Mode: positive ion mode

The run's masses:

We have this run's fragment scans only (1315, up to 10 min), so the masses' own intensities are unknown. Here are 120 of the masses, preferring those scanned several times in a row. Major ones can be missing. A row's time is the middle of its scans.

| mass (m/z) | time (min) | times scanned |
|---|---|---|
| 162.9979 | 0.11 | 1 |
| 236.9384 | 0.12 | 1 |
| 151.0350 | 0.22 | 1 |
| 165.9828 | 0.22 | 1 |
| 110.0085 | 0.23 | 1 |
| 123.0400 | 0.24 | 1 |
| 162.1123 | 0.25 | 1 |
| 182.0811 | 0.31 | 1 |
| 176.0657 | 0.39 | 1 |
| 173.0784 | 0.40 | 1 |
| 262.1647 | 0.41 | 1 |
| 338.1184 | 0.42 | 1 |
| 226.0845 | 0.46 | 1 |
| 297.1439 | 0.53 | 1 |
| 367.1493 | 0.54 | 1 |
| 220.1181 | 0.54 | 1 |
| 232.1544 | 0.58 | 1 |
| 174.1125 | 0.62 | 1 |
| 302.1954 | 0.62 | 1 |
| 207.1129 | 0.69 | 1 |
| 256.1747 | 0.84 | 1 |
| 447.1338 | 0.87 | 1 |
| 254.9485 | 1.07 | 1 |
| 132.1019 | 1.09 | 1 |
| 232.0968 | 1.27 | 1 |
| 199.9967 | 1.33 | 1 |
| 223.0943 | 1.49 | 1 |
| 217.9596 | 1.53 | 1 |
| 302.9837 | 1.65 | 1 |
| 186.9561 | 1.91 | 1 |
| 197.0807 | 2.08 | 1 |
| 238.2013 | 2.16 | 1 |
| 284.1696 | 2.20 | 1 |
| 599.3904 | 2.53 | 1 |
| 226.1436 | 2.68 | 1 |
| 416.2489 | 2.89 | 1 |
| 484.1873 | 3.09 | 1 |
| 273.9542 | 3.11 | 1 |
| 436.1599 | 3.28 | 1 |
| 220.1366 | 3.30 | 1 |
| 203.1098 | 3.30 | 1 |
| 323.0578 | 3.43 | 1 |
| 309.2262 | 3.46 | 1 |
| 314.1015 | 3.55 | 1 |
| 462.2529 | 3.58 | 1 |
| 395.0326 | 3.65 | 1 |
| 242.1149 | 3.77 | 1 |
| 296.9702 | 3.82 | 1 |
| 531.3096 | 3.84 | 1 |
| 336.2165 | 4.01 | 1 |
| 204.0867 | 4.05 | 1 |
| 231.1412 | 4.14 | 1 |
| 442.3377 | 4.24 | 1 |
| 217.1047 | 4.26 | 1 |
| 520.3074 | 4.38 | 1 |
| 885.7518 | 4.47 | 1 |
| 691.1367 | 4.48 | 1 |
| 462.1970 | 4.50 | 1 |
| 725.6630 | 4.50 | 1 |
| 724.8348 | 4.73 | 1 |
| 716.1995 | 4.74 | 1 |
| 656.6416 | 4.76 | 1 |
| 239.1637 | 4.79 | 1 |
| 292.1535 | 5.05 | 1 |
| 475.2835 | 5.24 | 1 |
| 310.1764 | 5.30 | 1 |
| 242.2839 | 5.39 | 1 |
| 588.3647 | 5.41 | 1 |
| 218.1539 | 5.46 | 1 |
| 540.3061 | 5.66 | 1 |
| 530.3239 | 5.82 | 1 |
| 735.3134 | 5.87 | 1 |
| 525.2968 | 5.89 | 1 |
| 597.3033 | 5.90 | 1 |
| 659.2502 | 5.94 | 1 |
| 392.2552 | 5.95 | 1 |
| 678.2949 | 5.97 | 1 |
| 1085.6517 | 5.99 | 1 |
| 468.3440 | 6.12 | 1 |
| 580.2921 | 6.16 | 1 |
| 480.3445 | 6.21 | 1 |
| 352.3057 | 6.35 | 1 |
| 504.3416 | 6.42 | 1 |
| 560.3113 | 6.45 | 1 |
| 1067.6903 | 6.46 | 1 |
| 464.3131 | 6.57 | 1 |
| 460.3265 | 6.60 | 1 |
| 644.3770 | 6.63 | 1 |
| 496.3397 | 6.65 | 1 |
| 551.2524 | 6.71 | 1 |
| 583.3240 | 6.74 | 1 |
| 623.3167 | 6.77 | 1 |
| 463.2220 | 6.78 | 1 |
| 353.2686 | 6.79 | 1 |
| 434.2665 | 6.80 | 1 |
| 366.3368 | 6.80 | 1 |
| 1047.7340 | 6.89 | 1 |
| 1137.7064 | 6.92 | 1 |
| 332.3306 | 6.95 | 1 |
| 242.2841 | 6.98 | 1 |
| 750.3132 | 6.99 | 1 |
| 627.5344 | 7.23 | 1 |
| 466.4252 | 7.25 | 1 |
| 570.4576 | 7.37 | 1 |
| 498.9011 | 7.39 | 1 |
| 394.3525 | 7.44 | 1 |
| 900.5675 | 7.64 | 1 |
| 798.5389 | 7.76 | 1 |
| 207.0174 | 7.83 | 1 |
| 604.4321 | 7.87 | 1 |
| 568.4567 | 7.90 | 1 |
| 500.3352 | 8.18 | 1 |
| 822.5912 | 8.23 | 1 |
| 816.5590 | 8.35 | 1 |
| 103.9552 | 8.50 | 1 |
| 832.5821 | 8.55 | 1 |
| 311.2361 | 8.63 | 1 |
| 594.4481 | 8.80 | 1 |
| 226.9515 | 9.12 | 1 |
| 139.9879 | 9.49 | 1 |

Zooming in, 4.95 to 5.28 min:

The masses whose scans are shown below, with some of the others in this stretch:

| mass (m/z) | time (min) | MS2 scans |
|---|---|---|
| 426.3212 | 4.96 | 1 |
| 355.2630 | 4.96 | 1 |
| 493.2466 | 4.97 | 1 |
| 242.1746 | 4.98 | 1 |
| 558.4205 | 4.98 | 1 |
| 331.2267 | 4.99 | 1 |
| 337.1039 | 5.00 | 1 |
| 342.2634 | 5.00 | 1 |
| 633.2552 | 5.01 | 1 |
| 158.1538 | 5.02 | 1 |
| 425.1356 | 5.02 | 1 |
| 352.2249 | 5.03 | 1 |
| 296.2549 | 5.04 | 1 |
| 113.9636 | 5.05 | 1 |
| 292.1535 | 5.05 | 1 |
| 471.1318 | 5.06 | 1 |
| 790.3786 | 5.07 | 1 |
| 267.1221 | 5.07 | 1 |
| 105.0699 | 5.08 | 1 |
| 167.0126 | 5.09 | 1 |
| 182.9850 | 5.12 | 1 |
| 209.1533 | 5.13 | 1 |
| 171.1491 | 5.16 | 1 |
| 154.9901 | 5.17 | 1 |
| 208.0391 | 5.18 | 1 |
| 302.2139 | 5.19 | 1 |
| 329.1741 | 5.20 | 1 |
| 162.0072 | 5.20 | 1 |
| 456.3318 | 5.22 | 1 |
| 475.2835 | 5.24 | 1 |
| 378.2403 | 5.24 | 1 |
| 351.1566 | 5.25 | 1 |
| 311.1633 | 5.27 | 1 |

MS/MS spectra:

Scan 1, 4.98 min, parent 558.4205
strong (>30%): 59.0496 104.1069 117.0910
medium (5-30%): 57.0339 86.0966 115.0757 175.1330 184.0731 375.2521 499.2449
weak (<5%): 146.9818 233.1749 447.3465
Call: The ion is C27H60NO10+. Confidence 0.96.

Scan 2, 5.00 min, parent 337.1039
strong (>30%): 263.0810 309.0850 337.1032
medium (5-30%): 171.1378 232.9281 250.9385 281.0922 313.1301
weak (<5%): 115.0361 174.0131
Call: The ion is C18H18NaO5+. Another ion of the same compound would help confirm this.

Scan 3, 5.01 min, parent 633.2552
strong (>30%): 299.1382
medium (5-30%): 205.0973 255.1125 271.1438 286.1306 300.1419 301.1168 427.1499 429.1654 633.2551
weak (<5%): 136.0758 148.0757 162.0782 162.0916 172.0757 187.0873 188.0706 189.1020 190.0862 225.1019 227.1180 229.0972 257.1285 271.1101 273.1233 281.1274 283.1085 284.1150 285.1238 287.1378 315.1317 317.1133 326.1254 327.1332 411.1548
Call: Assigned product ions: 429.1654 C22H25N2O7+, 299.1382 C17H19N2O3+, 255.1125 C15H15N2O2+. Ion formula probably C33H37N4O9+. Confidence 0.66.

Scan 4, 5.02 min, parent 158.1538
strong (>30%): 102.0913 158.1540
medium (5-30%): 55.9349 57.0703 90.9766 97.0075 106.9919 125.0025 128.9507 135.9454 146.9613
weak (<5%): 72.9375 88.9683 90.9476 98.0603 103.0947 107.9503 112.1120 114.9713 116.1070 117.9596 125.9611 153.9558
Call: Precursor loses C4H8 to 102.0913. Assigned ions: 102.0913 C5H12NO+, 57.0703 C4H9+. Ion C9H20NO+, likely [M+H]+ of C9H19NO; structure open.

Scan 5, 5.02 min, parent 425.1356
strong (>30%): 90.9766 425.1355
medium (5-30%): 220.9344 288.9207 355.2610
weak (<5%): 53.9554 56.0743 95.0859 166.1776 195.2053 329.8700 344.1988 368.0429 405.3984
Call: Ion formula probably C22H26KO6+. Another ion of the same compound would help confirm this.

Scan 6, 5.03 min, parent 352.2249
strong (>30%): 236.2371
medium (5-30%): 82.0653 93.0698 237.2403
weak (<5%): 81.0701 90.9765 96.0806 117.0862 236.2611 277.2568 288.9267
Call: Ion formula probably C21H31NNaO2+. Another ion of the same compound would help confirm this.

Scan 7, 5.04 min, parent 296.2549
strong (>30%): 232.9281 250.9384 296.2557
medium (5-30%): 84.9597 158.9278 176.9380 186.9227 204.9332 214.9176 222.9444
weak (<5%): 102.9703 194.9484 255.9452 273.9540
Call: Reads as inorganic or metal-containing ion. Confidence 0.80.

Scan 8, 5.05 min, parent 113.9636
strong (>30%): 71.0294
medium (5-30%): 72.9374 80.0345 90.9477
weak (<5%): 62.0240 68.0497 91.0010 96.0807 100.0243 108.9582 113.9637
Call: Likely iron adduct ion: FeC2H4NO+. This scan alone may not settle the call. Confidence 0.95.

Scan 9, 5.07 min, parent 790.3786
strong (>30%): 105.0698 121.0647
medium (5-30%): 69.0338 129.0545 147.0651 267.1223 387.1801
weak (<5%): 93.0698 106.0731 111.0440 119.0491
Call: Ion C44H56NO12+, likely [2M+NH4]+ of C22H26O6; structure open. Another ion of the same compound would help confirm this. Confidence 0.79.

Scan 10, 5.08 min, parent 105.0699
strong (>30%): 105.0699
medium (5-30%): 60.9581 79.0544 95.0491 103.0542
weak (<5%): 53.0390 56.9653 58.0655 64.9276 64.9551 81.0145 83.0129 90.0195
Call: The ion is C8H9+. This scan alone may not settle the call.

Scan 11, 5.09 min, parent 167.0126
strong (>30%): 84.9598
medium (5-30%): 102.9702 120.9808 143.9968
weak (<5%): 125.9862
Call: Reads as inorganic or metal-containing ion. Confidence 0.80.

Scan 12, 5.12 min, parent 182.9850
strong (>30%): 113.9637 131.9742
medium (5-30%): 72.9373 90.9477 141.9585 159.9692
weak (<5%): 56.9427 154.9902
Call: Reads as inorganic or metal-containing ion. Confidence 0.80.

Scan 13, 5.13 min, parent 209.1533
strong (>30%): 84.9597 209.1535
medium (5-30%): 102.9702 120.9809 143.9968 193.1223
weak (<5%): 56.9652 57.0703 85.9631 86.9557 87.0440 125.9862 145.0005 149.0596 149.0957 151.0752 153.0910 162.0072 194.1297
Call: Ion formula probably C13H21O2+. Another ion of the same compound would help confirm this.

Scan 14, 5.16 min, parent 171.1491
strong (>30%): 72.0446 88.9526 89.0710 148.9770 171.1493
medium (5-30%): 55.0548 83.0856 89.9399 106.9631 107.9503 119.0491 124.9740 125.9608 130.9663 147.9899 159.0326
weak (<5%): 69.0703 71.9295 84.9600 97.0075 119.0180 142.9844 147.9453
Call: Ion C9H19N2O+, likely [M+H]+ of C9H18N2O; structure open. Some main peaks are unassigned, so the spectrum may be mixed.

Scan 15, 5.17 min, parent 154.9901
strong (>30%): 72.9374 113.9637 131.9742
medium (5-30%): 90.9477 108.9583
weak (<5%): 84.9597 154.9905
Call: Reads as inorganic or metal-containing ion. Confidence 0.80.

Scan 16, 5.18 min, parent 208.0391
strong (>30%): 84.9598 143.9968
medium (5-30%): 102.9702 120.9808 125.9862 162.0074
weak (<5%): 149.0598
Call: Likely calcium adduct ion: CaC7H10N3O2+. Confidence 0.80.

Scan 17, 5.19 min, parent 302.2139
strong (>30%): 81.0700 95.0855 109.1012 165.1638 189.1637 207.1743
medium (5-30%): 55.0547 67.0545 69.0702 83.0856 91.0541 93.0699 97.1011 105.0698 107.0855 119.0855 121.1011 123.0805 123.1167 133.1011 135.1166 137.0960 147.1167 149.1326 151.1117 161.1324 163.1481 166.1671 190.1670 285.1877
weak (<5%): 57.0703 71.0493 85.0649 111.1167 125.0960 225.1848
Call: Precursor loses NH3 to 285.1877. Ion formula probably C16H32NO2S+. Confidence 0.81.

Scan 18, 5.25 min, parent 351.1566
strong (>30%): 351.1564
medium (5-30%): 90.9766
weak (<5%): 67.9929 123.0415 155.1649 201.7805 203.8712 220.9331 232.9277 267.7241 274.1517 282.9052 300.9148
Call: Ion formula probably C20H24NaO4+. This scan alone may not settle the call.

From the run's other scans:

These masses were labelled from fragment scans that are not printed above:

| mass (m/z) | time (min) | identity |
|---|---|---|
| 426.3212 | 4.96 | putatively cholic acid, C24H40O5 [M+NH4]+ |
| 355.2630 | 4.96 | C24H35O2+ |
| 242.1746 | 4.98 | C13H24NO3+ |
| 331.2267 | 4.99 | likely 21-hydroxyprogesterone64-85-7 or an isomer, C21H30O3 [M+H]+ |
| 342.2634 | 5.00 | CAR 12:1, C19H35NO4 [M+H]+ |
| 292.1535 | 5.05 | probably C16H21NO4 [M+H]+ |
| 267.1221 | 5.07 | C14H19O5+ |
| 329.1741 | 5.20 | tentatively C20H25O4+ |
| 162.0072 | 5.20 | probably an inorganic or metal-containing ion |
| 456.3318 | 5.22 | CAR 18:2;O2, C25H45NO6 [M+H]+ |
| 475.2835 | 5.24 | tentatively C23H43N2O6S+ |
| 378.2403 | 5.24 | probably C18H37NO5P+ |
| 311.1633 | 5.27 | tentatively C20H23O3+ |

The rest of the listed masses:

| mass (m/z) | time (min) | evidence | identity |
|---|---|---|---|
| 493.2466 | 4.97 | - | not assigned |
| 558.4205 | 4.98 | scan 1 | C27H60NO10+ |
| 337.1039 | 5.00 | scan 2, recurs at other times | probably C18H18NaO5+ (perhaps background, or a peak's tail) |
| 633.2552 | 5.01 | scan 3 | tentatively C33H37N4O9+ |
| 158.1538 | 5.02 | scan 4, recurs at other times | probably C9H19NO [M+H]+ (perhaps background, or a peak's tail) |
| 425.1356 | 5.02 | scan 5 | tentatively C22H26KO6+ |
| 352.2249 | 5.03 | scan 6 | tentatively C21H31NNaO2+ |
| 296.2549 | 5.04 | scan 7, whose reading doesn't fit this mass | not assigned |
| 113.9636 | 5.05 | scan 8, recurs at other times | probably an iron adduct ion (perhaps background, or a peak's tail) |
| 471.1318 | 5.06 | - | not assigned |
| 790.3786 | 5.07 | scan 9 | probably C22H26O6 [2M+NH4]+ |
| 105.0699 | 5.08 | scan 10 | probably C8H9+ |
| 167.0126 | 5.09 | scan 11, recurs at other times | probably an inorganic or metal-containing ion (perhaps background, or a peak's tail) |
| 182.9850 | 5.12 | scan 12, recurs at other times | probably an inorganic or metal-containing ion (perhaps background, or a peak's tail) |
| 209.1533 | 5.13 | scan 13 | tentatively C13H21O2+ |
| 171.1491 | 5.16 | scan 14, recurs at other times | probably C9H18N2O [M+H]+ (the spectrum may be mixed) (perhaps background, or a peak's tail) |
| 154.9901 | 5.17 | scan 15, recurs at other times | probably an inorganic or metal-containing ion (perhaps background, or a peak's tail) |
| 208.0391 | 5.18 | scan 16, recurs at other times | probably a calcium adduct ion (perhaps background, or a peak's tail) |
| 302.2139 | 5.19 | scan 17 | tentatively C16H32NO2S+ |
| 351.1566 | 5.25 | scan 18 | tentatively C20H24NaO4+ |